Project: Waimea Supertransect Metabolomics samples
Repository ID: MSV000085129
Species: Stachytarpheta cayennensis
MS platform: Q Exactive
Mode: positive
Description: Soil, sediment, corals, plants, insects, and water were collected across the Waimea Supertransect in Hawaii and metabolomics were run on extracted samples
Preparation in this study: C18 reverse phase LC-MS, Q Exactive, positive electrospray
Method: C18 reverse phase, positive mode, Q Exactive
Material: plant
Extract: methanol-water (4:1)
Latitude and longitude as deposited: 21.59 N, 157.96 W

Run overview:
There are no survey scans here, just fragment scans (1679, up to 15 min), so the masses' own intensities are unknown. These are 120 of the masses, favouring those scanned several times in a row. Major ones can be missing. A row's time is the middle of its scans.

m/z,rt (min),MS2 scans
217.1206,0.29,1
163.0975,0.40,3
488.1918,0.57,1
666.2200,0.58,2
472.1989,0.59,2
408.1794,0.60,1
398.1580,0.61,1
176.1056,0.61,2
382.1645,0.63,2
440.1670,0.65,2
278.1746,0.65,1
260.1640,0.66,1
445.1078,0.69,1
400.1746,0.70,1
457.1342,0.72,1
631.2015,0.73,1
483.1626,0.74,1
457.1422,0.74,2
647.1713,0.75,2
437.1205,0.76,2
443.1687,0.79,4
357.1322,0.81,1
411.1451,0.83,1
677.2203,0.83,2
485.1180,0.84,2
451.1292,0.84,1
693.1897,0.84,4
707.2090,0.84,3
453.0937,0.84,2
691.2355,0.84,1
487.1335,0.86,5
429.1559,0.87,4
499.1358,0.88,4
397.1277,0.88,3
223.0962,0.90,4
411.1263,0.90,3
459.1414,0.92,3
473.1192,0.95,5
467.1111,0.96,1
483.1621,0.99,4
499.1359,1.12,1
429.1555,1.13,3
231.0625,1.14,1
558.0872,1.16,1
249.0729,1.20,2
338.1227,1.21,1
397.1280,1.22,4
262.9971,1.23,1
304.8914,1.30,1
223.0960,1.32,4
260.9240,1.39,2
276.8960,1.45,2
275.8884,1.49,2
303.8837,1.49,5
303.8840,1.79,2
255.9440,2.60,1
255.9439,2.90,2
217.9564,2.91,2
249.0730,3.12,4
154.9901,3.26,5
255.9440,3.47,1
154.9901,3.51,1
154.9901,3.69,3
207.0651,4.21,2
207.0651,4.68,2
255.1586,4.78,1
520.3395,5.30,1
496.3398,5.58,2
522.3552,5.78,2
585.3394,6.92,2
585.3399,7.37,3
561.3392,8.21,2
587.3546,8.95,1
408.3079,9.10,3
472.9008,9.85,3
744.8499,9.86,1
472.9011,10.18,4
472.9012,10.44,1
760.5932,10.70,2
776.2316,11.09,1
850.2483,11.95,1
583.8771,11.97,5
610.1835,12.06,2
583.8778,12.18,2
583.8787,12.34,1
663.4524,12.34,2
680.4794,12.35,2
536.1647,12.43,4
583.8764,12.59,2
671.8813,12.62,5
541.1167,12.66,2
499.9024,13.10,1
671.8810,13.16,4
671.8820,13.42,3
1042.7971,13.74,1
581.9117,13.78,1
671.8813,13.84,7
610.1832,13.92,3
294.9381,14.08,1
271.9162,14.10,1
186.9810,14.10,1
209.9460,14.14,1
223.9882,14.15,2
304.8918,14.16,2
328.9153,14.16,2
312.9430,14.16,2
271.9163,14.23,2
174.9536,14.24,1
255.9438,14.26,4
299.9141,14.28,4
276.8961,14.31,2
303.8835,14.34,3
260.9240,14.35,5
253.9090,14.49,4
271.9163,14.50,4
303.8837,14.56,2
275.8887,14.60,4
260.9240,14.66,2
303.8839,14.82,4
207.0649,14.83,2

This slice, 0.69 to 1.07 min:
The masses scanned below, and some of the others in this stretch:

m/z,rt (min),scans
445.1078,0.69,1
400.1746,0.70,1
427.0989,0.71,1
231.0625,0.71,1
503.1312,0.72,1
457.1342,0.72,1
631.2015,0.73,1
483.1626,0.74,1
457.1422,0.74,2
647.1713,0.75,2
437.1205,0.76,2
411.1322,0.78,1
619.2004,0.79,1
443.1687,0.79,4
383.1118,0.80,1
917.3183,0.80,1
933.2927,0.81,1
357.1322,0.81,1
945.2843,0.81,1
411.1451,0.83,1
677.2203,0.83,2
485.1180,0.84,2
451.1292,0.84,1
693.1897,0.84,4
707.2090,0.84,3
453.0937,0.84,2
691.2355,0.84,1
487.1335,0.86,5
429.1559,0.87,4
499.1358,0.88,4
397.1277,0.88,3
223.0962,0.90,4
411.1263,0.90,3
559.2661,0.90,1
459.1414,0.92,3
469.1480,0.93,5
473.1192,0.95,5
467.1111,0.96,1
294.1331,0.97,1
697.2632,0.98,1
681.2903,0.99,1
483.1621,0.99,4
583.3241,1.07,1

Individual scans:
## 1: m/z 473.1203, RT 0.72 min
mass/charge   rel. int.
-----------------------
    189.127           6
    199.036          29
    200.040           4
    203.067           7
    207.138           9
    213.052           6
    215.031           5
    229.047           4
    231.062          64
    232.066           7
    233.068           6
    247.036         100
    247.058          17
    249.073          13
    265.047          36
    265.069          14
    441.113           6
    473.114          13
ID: Tentative formulas, best first: C14H27N4O10P2+, score 0.12. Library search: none.

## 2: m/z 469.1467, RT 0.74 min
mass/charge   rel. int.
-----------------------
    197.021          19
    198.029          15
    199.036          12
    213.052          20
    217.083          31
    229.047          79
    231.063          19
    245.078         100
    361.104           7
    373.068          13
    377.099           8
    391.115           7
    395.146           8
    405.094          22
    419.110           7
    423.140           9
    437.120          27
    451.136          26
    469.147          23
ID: Tentative formulas, best first: C23H26NaO9+, score 0.81. The first would be C23H26O9 as [M+Na]+. Assuming C23H26NaO9+: fragments: 451.136 C23H24NaO8+, 437.120 C22H22NaO8+, 395.146 C21H24NaO6+, 391.115 C21H20NaO6+, 377.099 C20H18NaO6+, 361.104 C20H18NaO5+, 245.078 C12H14NaO4+, 231.063 C11H12NaO4+, 229.047 C11H10NaO4+, 217.083 C11H14NaO3+, 213.052 C11H10NaO3+, 199.036 C10H8NaO3+, 197.021 C10H6NaO3+. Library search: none.

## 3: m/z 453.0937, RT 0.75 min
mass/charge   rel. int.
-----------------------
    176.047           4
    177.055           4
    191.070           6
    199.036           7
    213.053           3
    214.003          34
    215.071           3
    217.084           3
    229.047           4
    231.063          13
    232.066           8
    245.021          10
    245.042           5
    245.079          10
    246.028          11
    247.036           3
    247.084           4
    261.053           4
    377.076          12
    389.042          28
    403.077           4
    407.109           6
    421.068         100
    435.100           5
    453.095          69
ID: Losses from the precursor: CH4O to 421.068. Tentative formulas, best first: C17H22N2NaO9S+, score 0.10. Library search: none.

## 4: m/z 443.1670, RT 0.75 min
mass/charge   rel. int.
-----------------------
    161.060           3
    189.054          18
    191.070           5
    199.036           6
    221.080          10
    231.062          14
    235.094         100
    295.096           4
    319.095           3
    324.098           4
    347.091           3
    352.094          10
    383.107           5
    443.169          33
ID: Formula: undetermined. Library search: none.

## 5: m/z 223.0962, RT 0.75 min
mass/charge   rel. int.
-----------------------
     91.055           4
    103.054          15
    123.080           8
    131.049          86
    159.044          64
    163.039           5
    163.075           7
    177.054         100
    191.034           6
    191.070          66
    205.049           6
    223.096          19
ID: The ion is C12H15O4+.
Peak formulas, by exact mass:
  m/z 223.096 precursor
  m/z 191.070 C11H11O3+
  m/z 177.054 C10H9O3+
  m/z 163.075 C10H11O2+
  m/z 163.039 C9H7O3+
  m/z 159.044 C10H7O2+
  m/z 131.049 C9H7O+
  m/z 123.080 C8H11O+
  m/z 103.054 C8H7+
  m/z 91.055 C7H7+

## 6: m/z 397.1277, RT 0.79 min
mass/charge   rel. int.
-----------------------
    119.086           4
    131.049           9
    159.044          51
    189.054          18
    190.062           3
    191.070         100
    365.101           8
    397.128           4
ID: The ion is C22H21O7+.
Peak formulas, by exact mass:
  m/z 397.128 precursor
  m/z 365.101 C21H17O6+
  m/z 191.070 C11H11O3+
  m/z 189.054 C11H9O3+
  m/z 159.044 C10H7O2+
  m/z 131.049 C9H7O+

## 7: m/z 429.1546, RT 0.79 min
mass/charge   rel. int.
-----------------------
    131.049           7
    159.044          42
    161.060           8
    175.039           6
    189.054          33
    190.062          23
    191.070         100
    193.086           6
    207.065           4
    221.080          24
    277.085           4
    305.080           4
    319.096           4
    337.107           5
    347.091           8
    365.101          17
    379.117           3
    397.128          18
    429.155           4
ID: Ion C23H25O8+, likely [M+H]+ of C23H24O8; structure open.
Ranked candidates for C23H24O8 [M+H]+:
  0.18 COC(=O)C=Cc1ccc(OCOc2ccc(C=CC(=O)OC)cc2OC)c(OC)c1
  0.07 COC(=O)C=Cc1cc(OC)c2c(c1)C(C(=O)OC)C(c1ccc(OC)c(OC)c1)O2
  0.75 none of these
Peak formulas, by exact mass:
  m/z 429.155 precursor
  m/z 397.128 C22H21O7+
  m/z 365.101 C21H17O6+
  m/z 347.091 C21H15O5+
  m/z 337.107 C20H17O5+
  m/z 277.085 C18H13O3+
  m/z 221.080 C12H13O4+
  m/z 207.065 C11H11O4+
  m/z 193.086 C11H13O3+
  m/z 191.070 C11H11O3+
  m/z 190.062 C11H10O3+•
  m/z 189.054 C11H9O3+
  m/z 175.039 C10H7O3+
  m/z 161.060 C10H9O2+
  m/z 159.044 C10H7O2+
  m/z 131.049 C9H7O+

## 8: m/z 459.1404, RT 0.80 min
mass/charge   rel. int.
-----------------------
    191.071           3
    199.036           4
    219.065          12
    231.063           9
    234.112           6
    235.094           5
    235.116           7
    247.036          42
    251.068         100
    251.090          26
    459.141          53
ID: Formula: undetermined. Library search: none.

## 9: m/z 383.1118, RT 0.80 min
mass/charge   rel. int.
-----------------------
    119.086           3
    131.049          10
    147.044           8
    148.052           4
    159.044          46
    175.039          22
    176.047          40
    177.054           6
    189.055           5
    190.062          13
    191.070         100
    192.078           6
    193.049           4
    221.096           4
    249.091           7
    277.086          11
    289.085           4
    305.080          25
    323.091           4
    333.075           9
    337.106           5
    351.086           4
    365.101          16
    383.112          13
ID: The ion is C21H19O7+.
Peak formulas, by exact mass:
  m/z 383.112 precursor
  m/z 365.101 C21H17O6+
  m/z 333.075 C20H13O5+
  m/z 305.080 C19H13O4+
  m/z 277.086 C18H13O3+
  m/z 249.091 C17H13O2+
  m/z 221.096 C16H13O+
  m/z 191.070 C11H11O3+
  m/z 190.062 C11H10O3+•
  m/z 189.055 C11H9O3+
  m/z 177.054 C10H9O3+
  m/z 176.047 C10H8O3+•
  m/z 175.039 C10H7O3+
  m/z 159.044 C10H7O2+
  m/z 147.044 C9H7O2+
  m/z 131.049 C9H7O+

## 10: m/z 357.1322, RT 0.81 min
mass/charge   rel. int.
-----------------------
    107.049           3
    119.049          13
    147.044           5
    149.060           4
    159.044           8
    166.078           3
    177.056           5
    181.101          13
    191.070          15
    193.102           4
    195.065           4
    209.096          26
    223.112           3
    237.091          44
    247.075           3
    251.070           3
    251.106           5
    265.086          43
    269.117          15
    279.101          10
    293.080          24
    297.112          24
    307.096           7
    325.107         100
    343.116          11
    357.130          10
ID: Ion C20H21O6+, likely [M+H]+ of C20H20O6; structure open.
Peak formulas, by exact mass:
  m/z 357.130 precursor
  m/z 325.107 C19H17O5+
  m/z 297.112 C18H17O4+
  m/z 293.080 C18H13O4+
  m/z 279.101 C18H15O3+
  m/z 269.117 C17H17O3+
  m/z 265.086 C17H13O3+
  m/z 237.091 C16H13O2+
  m/z 209.096 C15H13O+
  m/z 195.065 C10H11O4+
  m/z 191.070 C11H11O3+
  m/z 181.101 C14H13+
  m/z 177.056 C10H9O3+
  m/z 159.044 C10H7O2+
  m/z 147.044 C9H7O2+
  m/z 119.049 C8H7O+

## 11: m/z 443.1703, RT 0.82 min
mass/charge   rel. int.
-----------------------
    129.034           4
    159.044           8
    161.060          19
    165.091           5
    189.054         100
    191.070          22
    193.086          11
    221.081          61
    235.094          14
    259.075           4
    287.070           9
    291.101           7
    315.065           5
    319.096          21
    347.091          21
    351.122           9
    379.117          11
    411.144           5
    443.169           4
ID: Ion formula probably C24H27O8+.
Peak formulas, by exact mass:
  m/z 443.169 precursor
  m/z 411.144 C23H23O7+
  m/z 379.117 C22H19O6+
  m/z 351.122 C21H19O5+
  m/z 347.091 C21H15O5+
  m/z 291.101 C19H15O3+
  m/z 221.081 C12H13O4+
  m/z 193.086 C11H13O3+
  m/z 191.070 C11H11O3+
  m/z 189.054 C11H9O3+
  m/z 165.091 C10H13O2+
  m/z 161.060 C10H9O2+
  m/z 159.044 C10H7O2+
  m/z 129.034 C9H5O+

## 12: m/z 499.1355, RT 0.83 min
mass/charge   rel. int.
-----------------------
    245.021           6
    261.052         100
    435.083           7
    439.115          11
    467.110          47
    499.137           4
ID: Losses from the precursor: CH4O to 467.110, C2H4O2 to 439.115. Tentative formulas, best first: C25H27N2O5S2+, score 0.14. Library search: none.

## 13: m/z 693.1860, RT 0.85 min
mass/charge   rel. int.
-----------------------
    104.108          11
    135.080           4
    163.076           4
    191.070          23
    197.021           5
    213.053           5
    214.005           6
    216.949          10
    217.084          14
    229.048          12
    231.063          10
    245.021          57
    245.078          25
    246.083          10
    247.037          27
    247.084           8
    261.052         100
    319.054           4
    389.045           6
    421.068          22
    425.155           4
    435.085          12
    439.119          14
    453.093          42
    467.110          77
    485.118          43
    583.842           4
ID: Tentative formulas, best first: C22H38N4O19P+, score 0.16. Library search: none.

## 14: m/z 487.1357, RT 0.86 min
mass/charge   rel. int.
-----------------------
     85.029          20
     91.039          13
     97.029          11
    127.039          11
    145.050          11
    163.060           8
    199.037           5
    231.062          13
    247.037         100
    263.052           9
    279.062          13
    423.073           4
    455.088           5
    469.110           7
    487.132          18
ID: Formula: undetermined. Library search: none.

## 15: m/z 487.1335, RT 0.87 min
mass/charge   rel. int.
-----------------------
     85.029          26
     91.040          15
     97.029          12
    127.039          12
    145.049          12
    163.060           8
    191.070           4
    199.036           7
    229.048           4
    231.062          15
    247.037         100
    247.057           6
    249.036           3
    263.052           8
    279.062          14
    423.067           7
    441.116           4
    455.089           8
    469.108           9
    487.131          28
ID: Formula: undetermined. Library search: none.

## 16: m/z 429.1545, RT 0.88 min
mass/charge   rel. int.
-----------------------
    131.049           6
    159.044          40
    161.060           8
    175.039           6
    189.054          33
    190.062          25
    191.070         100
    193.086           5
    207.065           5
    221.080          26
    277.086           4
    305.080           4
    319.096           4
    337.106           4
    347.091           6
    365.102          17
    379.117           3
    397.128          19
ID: Ion C23H25O8+, likely [M+H]+ of C23H24O8; structure open.
Ranked candidates for C23H24O8 [M+H]+:
  0.18 COC(=O)C=Cc1ccc(OCOc2ccc(C=CC(=O)OC)cc2OC)c(OC)c1
  0.07 COC(=O)C=Cc1cc(OC)c2c(c1)C(C(=O)OC)C(c1ccc(OC)c(OC)c1)O2
  0.75 none of these
Peak formulas, by exact mass:
  m/z 397.128 C22H21O7+
  m/z 365.102 C21H17O6+
  m/z 347.091 C21H15O5+
  m/z 319.096 C20H15O4+
  m/z 221.080 C12H13O4+
  m/z 207.065 C11H11O4+
  m/z 193.086 C11H13O3+
  m/z 191.070 C11H11O3+
  m/z 190.062 C11H10O3+•
  m/z 189.054 C11H9O3+
  m/z 175.039 C10H7O3+
  m/z 161.060 C10H9O2+
  m/z 159.044 C10H7O2+
  m/z 131.049 C9H7O+

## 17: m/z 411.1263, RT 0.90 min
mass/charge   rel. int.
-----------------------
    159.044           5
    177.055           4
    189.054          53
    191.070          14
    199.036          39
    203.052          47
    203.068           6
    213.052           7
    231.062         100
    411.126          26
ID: Ion C17H24NaO10+, likely [M+Na]+ of C17H24O10; structure open. Class: Prenol lipids.
Ranked candidates for C17H24O10 [M+Na]+:
  0.06 COC(=O)C1=COC(OC2OC(CO)C(O)C(O)C2O)C2C1=CCC2(C)O
  0.04 Geniposide, COC(=O)C1=COC(OC2OC(CO)C(O)C(O)C2O)C2C(CO)=CCC12
  0.90 none of these
Peak formulas, by exact mass:
  m/z 411.126 precursor
  m/z 231.062 C11H12NaO4+
  m/z 213.052 C11H10NaO3+
  m/z 203.068 C10H12NaO3+
  m/z 203.052 C6H12NaO6+
  m/z 199.036 C10H8NaO3+
  m/z 191.070 C11H11O3+
  m/z 189.054 C11H9O3+
  m/z 159.044 C10H7O2+

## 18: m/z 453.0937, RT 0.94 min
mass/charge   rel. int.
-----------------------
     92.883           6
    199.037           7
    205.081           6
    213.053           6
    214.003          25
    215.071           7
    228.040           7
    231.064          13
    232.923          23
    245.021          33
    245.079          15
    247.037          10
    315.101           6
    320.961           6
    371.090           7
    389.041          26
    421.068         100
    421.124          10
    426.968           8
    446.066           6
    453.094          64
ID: Losses from the precursor: CH4O to 421.068. Tentative formulas, best first: C25H18NaO7+, score 0.24. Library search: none.

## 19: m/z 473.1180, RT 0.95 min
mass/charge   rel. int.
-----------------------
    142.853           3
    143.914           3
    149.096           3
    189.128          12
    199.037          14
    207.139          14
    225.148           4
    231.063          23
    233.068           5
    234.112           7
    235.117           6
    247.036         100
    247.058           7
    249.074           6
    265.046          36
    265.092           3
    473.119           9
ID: Comes out with scan 7, and together they fit one molecule, C23H24O8, as [M+H]+ there and [M+2Na-H]+ here. From this scan alone: Tentative formulas, best first: C14H27N4O10P2+, score 0.11. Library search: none.

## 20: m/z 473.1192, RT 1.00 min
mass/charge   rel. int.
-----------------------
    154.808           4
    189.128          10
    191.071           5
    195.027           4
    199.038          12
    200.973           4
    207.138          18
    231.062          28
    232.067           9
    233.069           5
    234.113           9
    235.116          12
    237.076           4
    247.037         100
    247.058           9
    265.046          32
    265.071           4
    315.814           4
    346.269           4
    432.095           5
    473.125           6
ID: This mass peaks at the same time as that of scan 7, and the two masses fit one molecule, C23H24O8, as [M+H]+ there and [M+2Na-H]+ here. Without that clue: Tentative formulas, best first: C14H27N4O10P2+, score 0.40. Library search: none.

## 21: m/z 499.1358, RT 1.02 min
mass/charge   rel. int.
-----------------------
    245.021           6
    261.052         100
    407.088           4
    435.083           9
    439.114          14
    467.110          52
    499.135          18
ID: Tentative formulas, best first: C27H24NaO8+, score 0.40. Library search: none.

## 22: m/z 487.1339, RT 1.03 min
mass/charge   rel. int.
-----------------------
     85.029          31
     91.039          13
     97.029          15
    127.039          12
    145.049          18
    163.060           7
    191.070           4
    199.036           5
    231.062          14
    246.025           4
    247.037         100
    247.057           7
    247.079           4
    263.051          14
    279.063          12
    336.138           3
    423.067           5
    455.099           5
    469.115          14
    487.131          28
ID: Formula: undetermined. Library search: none.

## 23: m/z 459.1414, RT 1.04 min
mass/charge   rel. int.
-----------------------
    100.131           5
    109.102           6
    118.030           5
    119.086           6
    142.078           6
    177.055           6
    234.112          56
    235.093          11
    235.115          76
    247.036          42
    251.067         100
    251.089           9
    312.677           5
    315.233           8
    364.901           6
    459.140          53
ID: Formula: undetermined. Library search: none.

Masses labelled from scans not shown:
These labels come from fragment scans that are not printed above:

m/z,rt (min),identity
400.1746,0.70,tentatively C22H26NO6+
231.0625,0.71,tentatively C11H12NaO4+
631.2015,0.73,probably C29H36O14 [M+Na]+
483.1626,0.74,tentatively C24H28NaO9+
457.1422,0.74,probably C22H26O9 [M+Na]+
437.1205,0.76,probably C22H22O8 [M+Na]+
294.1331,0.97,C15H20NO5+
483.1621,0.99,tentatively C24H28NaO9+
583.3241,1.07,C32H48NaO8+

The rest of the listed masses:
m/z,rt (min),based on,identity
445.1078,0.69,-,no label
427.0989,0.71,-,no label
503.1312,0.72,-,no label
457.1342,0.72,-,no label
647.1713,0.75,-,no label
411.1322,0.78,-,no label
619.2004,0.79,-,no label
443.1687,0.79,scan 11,tentatively C24H27O8+
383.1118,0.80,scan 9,C21H19O7+
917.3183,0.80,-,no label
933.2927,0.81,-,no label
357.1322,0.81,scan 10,probably C20H20O6 [M+H]+
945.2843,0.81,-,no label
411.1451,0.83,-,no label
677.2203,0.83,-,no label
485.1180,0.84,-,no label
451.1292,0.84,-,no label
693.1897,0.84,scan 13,no label
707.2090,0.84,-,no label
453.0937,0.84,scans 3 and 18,no label
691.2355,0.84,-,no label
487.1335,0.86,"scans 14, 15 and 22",no label
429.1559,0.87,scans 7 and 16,probably C23H24O8 [M+H]+
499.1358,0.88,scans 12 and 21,no label
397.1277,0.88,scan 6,C22H21O7+
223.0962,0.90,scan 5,C12H15O4+
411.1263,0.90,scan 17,probably C17H24O10 [M+Na]+
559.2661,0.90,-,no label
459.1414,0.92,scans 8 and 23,no label
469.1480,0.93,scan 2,no label
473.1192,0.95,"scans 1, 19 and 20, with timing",probably [M+2Na-H]+ of the molecule that gives 429.1559 (C23H24O8)
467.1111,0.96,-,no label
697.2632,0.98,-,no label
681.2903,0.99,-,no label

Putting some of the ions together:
- At 0.87 min, 2 masses probably come from one molecule, C23H24O8: 429.1559 [M+H]+ and 473.1192 [M+2Na-H]+.